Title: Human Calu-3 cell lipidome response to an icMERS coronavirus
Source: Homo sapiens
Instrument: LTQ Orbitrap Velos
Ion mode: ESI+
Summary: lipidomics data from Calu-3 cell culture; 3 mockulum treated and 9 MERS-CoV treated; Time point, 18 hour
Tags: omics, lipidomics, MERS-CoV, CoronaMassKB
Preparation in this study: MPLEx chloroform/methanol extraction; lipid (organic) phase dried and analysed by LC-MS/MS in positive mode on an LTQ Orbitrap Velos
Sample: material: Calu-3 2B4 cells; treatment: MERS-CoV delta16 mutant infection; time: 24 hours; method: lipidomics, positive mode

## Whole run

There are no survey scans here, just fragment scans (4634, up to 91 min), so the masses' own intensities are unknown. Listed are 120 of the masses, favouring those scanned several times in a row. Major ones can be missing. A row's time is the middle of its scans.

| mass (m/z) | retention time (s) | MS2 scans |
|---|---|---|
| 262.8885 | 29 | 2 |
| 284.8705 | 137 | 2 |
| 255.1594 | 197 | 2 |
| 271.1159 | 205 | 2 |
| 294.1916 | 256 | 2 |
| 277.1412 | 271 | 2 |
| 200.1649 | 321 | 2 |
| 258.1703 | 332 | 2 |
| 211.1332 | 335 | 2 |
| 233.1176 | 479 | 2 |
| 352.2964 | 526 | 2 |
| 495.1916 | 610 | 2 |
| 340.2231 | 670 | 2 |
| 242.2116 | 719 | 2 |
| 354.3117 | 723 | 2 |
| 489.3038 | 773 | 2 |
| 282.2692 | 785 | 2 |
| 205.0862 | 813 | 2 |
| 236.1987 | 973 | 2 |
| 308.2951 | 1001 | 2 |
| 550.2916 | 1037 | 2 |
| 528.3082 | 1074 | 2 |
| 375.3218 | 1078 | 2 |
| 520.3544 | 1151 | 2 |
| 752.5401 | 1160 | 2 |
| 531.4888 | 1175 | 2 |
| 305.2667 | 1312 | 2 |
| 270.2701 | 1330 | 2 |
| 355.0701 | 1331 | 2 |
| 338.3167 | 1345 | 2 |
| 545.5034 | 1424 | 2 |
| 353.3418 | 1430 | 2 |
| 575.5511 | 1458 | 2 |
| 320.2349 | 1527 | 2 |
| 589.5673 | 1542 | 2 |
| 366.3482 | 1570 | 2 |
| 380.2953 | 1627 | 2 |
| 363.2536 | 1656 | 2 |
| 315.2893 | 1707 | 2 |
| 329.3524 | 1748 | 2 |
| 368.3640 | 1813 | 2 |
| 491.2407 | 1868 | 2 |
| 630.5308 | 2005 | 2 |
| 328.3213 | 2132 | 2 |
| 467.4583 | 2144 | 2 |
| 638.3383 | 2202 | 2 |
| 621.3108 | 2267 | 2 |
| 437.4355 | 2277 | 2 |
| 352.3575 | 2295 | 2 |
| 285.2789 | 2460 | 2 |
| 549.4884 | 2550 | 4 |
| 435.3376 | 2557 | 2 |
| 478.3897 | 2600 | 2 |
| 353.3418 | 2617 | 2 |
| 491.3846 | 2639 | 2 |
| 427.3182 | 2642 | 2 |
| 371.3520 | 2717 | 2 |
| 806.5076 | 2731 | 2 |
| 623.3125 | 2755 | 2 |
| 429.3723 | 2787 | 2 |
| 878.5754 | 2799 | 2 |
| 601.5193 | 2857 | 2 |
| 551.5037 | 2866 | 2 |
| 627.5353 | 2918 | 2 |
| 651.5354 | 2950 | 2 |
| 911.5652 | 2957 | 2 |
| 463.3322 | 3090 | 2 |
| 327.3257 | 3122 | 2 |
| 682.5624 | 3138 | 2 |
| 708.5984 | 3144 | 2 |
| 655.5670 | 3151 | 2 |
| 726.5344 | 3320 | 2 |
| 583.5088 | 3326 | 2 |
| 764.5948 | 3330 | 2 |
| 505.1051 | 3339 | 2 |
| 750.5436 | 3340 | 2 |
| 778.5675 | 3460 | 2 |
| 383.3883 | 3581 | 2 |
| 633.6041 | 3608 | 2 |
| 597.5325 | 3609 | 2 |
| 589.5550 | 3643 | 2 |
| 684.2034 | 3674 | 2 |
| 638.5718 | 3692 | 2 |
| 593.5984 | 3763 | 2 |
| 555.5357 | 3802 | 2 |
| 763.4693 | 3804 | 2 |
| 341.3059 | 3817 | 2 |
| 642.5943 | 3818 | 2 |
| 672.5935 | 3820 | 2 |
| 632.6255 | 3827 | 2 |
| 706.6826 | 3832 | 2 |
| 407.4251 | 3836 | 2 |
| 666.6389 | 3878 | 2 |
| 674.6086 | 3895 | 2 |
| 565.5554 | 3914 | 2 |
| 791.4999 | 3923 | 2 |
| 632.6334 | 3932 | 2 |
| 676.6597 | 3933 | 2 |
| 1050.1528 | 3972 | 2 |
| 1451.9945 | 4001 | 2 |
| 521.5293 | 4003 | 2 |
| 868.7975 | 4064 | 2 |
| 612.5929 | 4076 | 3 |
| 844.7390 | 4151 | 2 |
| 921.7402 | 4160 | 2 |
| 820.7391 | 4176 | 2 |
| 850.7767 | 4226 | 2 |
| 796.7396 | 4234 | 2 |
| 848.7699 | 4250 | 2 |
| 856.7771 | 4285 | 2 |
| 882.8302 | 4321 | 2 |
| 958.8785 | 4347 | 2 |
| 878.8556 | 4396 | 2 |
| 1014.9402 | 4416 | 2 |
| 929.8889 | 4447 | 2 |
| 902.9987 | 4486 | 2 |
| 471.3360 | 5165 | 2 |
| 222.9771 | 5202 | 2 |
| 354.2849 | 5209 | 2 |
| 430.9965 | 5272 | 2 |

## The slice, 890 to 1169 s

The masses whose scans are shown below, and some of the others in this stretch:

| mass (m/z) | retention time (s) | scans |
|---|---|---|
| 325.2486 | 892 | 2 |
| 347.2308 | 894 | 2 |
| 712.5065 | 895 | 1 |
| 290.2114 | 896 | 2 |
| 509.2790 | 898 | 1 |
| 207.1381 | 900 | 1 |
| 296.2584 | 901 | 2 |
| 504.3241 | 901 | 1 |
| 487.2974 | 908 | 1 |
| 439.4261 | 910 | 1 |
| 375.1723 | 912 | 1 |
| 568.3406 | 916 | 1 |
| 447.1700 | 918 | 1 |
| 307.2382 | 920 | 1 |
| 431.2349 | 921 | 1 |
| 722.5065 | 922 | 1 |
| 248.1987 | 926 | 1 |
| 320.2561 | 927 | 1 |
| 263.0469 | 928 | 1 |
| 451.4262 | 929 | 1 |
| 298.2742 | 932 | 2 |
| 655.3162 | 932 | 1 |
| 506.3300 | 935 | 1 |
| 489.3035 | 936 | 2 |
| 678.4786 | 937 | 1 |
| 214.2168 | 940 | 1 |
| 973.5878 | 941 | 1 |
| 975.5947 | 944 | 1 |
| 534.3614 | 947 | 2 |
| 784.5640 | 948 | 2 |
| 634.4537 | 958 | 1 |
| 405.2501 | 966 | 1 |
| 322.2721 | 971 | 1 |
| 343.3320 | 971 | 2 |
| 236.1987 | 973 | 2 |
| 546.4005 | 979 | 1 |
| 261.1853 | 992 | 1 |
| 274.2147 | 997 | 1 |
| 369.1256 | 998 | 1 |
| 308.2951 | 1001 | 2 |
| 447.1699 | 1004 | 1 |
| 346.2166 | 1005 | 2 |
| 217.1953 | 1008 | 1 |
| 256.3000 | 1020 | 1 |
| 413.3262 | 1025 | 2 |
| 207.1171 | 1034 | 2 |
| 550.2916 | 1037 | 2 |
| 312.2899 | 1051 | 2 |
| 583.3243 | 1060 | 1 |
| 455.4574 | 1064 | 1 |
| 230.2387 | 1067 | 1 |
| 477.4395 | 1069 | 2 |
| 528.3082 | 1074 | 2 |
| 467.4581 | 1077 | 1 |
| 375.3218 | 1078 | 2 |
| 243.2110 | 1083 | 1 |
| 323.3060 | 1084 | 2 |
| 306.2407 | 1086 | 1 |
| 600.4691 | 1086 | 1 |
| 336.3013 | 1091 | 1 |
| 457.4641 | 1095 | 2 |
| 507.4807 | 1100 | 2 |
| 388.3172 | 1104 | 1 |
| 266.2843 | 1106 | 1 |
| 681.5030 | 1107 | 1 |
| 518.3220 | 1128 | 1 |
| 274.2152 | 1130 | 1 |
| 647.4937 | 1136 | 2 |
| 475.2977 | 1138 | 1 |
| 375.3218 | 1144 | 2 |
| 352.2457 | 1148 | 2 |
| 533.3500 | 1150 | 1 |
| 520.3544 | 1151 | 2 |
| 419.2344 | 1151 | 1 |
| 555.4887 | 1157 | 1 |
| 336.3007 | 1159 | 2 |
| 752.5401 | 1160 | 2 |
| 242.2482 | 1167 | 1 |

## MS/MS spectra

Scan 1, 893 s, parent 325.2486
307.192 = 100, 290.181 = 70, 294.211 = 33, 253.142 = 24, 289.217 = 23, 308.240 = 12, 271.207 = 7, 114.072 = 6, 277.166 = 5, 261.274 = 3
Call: Tentative composition C18H33N2O3+. A better scan would help confirm this. Some main peaks are unassigned, so the spectrum may be mixed.

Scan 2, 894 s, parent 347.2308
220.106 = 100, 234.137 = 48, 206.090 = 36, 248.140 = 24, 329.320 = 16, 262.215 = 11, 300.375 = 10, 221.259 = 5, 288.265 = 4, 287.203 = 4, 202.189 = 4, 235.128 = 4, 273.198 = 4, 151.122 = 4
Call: Tentative composition C18H32N2NaO3+. This ion alone may not settle the call.

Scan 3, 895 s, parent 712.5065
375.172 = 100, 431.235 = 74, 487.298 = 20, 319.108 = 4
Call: Ranked ion formulas (unconfirmed): C43H71NO5P+ 0.27.

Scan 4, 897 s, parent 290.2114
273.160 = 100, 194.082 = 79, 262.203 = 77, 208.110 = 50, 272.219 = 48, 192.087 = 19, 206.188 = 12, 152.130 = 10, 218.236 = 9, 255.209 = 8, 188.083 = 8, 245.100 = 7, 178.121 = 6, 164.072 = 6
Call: Tentative composition C18H28NO2+. Some main peaks are unassigned, so the spectrum may be mixed.

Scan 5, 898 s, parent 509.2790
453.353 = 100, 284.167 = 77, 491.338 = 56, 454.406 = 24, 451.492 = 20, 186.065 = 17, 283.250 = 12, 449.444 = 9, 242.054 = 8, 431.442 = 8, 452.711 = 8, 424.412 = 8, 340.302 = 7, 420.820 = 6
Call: Composition C29H43NaO4P+; not identified further. This ion alone may not settle the call.

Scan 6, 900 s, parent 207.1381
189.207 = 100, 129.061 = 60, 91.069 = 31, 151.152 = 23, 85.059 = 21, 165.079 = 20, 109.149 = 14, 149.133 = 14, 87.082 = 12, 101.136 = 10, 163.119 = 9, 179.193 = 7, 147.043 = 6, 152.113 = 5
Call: Composition C13H19O2+; not identified further. A better scan would help confirm this. Some main peaks are unassigned, so the spectrum may be mixed.

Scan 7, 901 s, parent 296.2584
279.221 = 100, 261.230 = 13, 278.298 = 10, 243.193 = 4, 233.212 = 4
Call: Tentative composition C18H34NO2+.

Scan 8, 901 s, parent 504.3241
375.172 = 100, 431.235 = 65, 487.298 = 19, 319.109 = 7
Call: Tentative composition C29H47NO4P+.
Annotated peaks: 319.109 C17H20O4P+; 375.172 C21H28O4P+; 431.235 C25H36O4P+; 487.298 C29H44O4P+
Ranked candidates for C29H43O4P [M+NH4]+: CC(C)(C)c1cc2c(c(C(C)(C)C)c1)OP(=O)(O)Oc1c(cc(C(C)(C)C)cc1C(C)(C)C)C2 0.47; something else 0.53

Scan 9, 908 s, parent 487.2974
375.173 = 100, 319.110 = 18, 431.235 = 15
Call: Tentatively CC(C)(C)c1cc2c(c(C(C)(C)C)c1)OP(=O)(O)Oc1c(cc(C(C)(C)C)cc1C(C)(C)C)C2 (C29H43O4P, [M+H]+). Class: Organic phosphoric acids and derivatives.
Annotated peaks: 319.110 C17H20O4P+; 375.173 C21H28O4P+; 431.235 C25H36O4P+
Ranked candidates for C29H43O4P [M+H]+: CC(C)(C)c1cc2c(c(C(C)(C)C)c1)OP(=O)(O)Oc1c(cc(C(C)(C)C)cc1C(C)(C)C)C2 0.54; CC(C)(C)c1ccc2c(C(C)(C)C)c1Cc1c(C(C)(C)C)ccc(c1C(C)(C)C)OP(=O)(O)O2 0.04; COP1(=O)Oc2c(cc(C(C)(C)C)cc2C(C)(C)C)-c2cc(C(C)(C)C)cc(C(C)(C)C)c2O1 0.04; CC(C)(C)c1cc2c(c(C(C)(C)C)c1)Cc1c(cc(C(C)(C)C)cc1C(C)(C)C)OP(=O)(O)O2 0.04; something else 0.34

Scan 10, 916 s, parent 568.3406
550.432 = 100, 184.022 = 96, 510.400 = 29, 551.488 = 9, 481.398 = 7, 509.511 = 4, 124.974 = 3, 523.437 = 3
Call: Tentative composition C30H51NO7P+. A better scan would help confirm this. Some main peaks are unassigned, so the spectrum may be mixed.

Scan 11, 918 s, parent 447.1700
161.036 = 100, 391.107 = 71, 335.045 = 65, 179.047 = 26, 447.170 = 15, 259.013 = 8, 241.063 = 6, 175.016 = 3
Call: Losses from the precursor: C4H8 to 391.107. Ranked ion formulas (unconfirmed): C20H33O7P2+ 0.39; C25H29NaO4P+ 0.10.

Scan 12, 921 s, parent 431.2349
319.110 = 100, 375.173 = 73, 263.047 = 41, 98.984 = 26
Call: Losses from the precursor: C4H8 to 375.173. Ranked ion formulas (unconfirmed): C25H36O4P+ 0.40.

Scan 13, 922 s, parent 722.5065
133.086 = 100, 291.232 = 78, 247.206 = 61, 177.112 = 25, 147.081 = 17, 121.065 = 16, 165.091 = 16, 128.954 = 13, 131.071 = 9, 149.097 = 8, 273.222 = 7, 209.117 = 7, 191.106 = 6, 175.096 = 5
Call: [M+NH4]+ of C37H68O12; a weak lead is CCCCCCCCCc1ccc(OCCOCCOCCOCCOCCOCCOCCOCCOCCOCCOCCO)cc1 or something close to it. Class: Phenol ethers.
Annotated peaks: 121.065 C8H9O+; 131.071 C6H11O3+; 133.086 C6H13O3+; 147.081 C10H11O+; 149.097 C10H13O+; 165.091 C10H13O2+; 175.096 C8H15O4+; 177.112 C8H17O4+; 191.106 C12H15O2+; 209.117 C12H17O3+; 247.206 C17H27O+; 273.222 C19H29O+; 291.232 C19H31O2+
Ranked candidates for C37H68O12 [M+NH4]+: CCCCCCCCCc1ccc(OCCOCCOCCOCCOCCOCCOCCOCCOCCOCCOCCO)cc1 0.39; CCCCCCC(C)(C)c1ccc(OCCOCCOCCOCCOCCOCCOCCOCCOCCOCCOCCO)cc1 0.05; CCC(C)CCC(CC)c1ccc(OCCOCCOCCOCCOCCOCCOCCOCCOCCOCCOCCO)cc1 0.05; CCCCCC(C)(CC)c1ccc(OCCOCCOCCOCCOCCOCCOCCOCCOCCOCCOCCO)cc1 0.04; something else 0.47

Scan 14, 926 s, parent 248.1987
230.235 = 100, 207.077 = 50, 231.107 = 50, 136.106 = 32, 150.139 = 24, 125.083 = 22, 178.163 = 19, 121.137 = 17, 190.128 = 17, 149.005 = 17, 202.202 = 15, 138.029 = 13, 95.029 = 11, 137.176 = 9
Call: Composition C14H27NNaO+; not identified further. This ion alone may not settle the call.

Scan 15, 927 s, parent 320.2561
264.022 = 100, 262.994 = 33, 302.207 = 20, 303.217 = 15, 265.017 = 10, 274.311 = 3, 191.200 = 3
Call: Composition C18H35NNaO2+; not identified further. This ion alone may not settle the call.

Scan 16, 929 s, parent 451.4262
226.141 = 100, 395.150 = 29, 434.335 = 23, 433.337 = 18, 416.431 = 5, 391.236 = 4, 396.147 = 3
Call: Tentative composition C28H55N2O2+. This ion alone may not settle the call. Some main peaks are unassigned, so the spectrum may be mixed.

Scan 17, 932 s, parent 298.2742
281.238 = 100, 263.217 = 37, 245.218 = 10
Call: Tentative composition C18H36NO2+. A better scan would help confirm this. Some main peaks are unassigned, so the spectrum may be mixed.

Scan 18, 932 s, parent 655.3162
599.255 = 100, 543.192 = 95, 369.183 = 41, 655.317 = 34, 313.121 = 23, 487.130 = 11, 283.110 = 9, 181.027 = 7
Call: Losses from the precursor: C4H8 to 599.255. Ranked ion formulas (unconfirmed): C33H53O9P2+ 0.28.

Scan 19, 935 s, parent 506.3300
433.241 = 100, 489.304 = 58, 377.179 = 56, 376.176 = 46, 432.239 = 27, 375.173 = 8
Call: Losses from the precursor: NH3 to 489.304. Ranked ion formulas (unconfirmed): C23H49NNaO9+ 0.12.

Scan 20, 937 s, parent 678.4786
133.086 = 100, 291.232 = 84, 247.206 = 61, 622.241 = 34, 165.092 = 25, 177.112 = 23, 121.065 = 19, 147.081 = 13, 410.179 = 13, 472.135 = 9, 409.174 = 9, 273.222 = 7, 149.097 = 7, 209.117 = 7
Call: [M+NH4]+ of C35H64O11; a weak lead is CCCCCCCCCc1ccc(OCCOCCOCCOCCOCCOCCOCCOCCOCCOCCO)cc1 or something close to it. Class: Phenol ethers.
Annotated peaks: 121.065 C8H9O+; 133.086 C6H13O3+; 147.081 C10H11O+; 149.097 C10H13O+; 165.092 C10H13O2+; 177.112 C8H17O4+; 209.117 C12H17O3+; 247.206 C17H27O+; 273.222 C19H29O+; 291.232 C19H31O2+
Ranked candidates for C35H64O11 [M+NH4]+: CCCCCCCCCc1ccc(OCCOCCOCCOCCOCCOCCOCCOCCOCCOCCO)cc1 0.34; CC(C)CC(C)CC(C)c1ccc(OCCOCCOCCOCCOCCOCCOCCOCCOCCOCCO)cc1 0.06; CCC(C)CCC(CC)c1ccc(OCCOCCOCCOCCOCCOCCOCCOCCOCCOCCO)cc1 0.06; CCCCCCC(C)(C)c1ccc(OCCOCCOCCOCCOCCOCCOCCOCCOCCOCCO)cc1 0.04; CC(C)CCCCCCc1ccc(OCCOCCOCCOCCOCCOCCOCCOCCOCCOCCO)cc1 0.03; something else 0.47

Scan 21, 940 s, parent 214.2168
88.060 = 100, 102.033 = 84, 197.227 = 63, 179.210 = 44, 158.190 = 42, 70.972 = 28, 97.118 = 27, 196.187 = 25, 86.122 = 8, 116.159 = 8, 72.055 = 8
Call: Small ions: 158.190 C10H24N+.

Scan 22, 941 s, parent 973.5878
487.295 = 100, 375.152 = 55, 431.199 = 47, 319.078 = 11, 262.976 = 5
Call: Tentative composition C58H87O8P2+. A better scan would help confirm this.
Annotated peaks: 431.199 C24H32O5P+; 487.295 C22H49O7P2+

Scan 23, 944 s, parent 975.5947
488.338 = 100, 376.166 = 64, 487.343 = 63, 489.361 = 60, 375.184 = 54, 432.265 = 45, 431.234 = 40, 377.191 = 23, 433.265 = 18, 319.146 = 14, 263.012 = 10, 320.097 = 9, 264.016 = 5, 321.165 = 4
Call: Tentative composition C58H87O8P2+. What was isolated is the M+2 isotope of that ion.

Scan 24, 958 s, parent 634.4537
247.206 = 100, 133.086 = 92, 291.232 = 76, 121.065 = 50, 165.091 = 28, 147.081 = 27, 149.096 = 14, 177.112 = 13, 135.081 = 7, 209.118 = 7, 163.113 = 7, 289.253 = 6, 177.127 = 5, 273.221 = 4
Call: Tentatively Nonoxynol-9, CCCCCCCCCc1ccc(OCCOCCOCCOCCOCCOCCOCCOCCOCCO)cc1 (C33H60O10, [M+NH4]+). Class: Phenol ethers.
Annotated peaks: 121.065 C8H9O+; 133.086 C6H13O3+; 135.081 C9H11O+; 147.081 C10H11O+; 149.096 C10H13O+; 163.113 C11H15O+; 165.091 C10H13O2+; 177.112 C8H17O4+; 177.127 C12H17O+; 209.118 C12H17O3+; 247.206 C17H27O+; 289.253 C20H33O+; 291.232 C19H31O2+
Ranked candidates for C33H60O10 [M+NH4]+: Nonoxynol-9, CCCCCCCCCc1ccc(OCCOCCOCCOCCOCCOCCOCCOCCOCCO)cc1 0.51; CCC(C)CCC(CC)c1ccc(OCCOCCOCCOCCOCCOCCOCCOCCOCCO)cc1 0.07; CCC(C)CC(C)(CC)c1ccc(OCCOCCOCCOCCOCCOCCOCCOCCOCCO)cc1 0.06; CCCCCCC(C)(C)c1ccc(OCCOCCOCCOCCOCCOCCOCCOCCOCCO)cc1 0.05; something else 0.31

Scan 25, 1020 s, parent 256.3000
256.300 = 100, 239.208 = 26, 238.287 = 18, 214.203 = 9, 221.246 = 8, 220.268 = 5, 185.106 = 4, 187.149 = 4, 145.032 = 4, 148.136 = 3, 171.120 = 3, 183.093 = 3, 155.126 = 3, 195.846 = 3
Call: Tentative composition C17H38N+.

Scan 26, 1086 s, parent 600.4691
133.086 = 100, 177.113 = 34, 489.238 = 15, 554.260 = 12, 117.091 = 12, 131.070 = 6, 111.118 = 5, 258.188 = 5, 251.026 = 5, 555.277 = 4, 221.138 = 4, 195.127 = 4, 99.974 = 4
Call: [M+NH4]+ of C30H62O10; probably Polidocanol, CCCCCCCCCCCCOCCOCCOCCOCCOCCOCCOCCOCCOCCO or a near isomer. Class: Organooxygen compounds.
Annotated peaks: 111.118 C8H15+; 117.091 C6H13O2+; 131.070 C6H11O3+; 133.086 C6H13O3+; 177.113 C8H17O4+; 221.138 C10H21O5+

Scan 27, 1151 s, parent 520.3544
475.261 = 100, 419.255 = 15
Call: Tentative composition C30H51NO4P+. A better scan would help confirm this. Some main peaks are unassigned, so the spectrum may be mixed.

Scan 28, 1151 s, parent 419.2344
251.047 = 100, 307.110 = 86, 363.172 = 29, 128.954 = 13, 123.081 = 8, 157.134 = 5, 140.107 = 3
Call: [M+H]+ of C24H35O4P; a weak lead is CC(C)(C)c1ccc(OP(=O)(O)Oc2ccccc2C(C)(C)C)c(C(C)(C)C)c1 or something close to it. Class: Organic phosphoric acids and derivatives.
Annotated peaks: 123.081 C8H11O+; 251.047 C12H12O4P+; 307.110 C16H20O4P+; 363.172 C20H28O4P+
Ranked candidates for C24H35O4P [M+H]+: CC(C)(C)c1ccc(OP(=O)(O)Oc2ccccc2C(C)(C)C)c(C(C)(C)C)c1 0.13; CC(C)(C)c1ccc(OP(=O)(O)Oc2ccc(C(C)(C)C)cc2C(C)(C)C)cc1 (in silico) 0.05; something else 0.82

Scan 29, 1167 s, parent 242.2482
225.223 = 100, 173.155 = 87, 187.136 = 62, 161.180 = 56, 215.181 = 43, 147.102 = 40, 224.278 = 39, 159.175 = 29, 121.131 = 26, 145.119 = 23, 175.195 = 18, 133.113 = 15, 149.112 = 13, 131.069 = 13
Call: Tentative composition C15H32NO+. Some main peaks are unassigned, so the spectrum may be mixed.

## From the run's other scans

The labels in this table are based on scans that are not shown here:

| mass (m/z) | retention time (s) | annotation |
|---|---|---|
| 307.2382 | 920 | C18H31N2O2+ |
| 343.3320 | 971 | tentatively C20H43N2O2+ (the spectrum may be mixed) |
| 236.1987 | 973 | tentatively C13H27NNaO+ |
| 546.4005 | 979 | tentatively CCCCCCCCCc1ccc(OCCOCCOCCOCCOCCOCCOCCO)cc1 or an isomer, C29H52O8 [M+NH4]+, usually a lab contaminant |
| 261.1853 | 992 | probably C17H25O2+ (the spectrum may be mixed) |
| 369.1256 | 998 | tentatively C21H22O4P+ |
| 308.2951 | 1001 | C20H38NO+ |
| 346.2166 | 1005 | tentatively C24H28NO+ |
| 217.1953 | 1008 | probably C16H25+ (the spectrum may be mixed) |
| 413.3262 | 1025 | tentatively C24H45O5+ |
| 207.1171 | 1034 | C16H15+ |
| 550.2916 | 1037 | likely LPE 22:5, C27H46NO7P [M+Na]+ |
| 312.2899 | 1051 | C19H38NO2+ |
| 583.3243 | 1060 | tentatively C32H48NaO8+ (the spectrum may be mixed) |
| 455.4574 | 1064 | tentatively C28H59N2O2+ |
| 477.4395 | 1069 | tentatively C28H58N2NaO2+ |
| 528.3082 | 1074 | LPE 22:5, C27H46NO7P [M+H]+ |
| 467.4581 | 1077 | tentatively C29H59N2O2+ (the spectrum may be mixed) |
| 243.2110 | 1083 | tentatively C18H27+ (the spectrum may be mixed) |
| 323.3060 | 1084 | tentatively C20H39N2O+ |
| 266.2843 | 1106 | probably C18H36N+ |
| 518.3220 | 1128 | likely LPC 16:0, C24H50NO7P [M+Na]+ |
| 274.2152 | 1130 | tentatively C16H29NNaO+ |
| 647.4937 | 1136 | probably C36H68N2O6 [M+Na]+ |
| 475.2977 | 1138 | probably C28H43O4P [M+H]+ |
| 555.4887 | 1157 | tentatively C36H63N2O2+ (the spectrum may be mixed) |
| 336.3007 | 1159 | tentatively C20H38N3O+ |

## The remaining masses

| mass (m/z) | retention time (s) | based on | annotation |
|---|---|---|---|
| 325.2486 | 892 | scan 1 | tentatively C18H33N2O3+ (the spectrum may be mixed) |
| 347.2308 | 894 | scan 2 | tentatively C18H32N2NaO3+ |
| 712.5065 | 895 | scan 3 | unknown |
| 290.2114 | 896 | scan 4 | tentatively C18H28NO2+ (the spectrum may be mixed) |
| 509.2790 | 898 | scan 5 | probably C29H43NaO4P+ |
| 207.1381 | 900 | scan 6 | probably C13H19O2+ (the spectrum may be mixed) |
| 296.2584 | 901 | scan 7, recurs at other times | tentatively C18H34NO2+ (perhaps background, or a peak's tail) |
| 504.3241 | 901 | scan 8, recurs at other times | tentatively C29H47NO4P+ (perhaps background, or a peak's tail) |
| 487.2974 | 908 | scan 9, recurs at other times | tentatively CC(C)(C)c1cc2c(c(C(C)(C)C)c1)OP(=O)(O)Oc1c(cc(C(C)(C)C)cc1C(C)(C)C)C2, C29H43O4P [M+H]+, usually a lab contaminant (perhaps background, or a peak's tail) |
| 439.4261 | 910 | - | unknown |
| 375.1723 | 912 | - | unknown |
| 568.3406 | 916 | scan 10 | tentatively C30H51NO7P+ (the spectrum may be mixed) |
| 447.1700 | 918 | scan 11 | unknown |
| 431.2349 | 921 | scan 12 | unknown |
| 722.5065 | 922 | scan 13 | tentatively CCCCCCCCCc1ccc(OCCOCCOCCOCCOCCOCCOCCOCCOCCOCCOCCO)cc1 or an isomer, C37H68O12 [M+NH4]+, usually a lab contaminant |
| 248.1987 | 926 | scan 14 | probably C14H27NNaO+ |
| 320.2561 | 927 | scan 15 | probably C18H35NNaO2+ |
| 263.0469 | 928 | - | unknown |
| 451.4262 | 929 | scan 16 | tentatively C28H55N2O2+ (the spectrum may be mixed) |
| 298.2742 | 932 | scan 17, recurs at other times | tentatively C18H36NO2+ (the spectrum may be mixed) (perhaps background, or a peak's tail) |
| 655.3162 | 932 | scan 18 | unknown |
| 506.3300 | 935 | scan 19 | unknown |
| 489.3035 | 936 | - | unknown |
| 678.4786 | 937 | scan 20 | tentatively CCCCCCCCCc1ccc(OCCOCCOCCOCCOCCOCCOCCOCCOCCOCCO)cc1 or an isomer, C35H64O11 [M+NH4]+, usually a lab contaminant |
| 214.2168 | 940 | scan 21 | unknown |
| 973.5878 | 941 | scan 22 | tentatively C58H87O8P2+ |
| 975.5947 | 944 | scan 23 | perhaps an isotope peak of C58H87O8P2+ |
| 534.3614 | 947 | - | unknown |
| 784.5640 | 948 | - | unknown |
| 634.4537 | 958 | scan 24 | tentatively Nonoxynol-9, C33H60O10 [M+NH4]+, usually a lab contaminant |
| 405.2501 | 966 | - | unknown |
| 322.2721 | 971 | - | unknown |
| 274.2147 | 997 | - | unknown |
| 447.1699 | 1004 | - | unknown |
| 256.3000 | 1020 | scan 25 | tentatively C17H38N+ |
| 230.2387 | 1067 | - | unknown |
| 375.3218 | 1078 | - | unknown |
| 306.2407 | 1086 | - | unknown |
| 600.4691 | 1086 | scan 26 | likely Polidocanol or an isomer, C30H62O10 [M+NH4]+, usually a lab contaminant |
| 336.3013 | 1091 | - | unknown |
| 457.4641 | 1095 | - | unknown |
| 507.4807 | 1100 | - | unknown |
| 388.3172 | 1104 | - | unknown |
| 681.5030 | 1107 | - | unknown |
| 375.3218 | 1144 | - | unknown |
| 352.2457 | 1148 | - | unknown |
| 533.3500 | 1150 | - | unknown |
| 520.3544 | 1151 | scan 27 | tentatively C30H51NO4P+ (the spectrum may be mixed) |
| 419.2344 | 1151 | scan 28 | tentatively CC(C)(C)c1ccc(OP(=O)(O)Oc2ccccc2C(C)(C)C)c(C(C)(C)C)c1 or an isomer, C24H35O4P [M+H]+, usually a lab contaminant |
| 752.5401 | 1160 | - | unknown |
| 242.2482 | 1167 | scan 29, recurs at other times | tentatively C15H32NO+ (the spectrum may be mixed) (perhaps background, or a peak's tail) |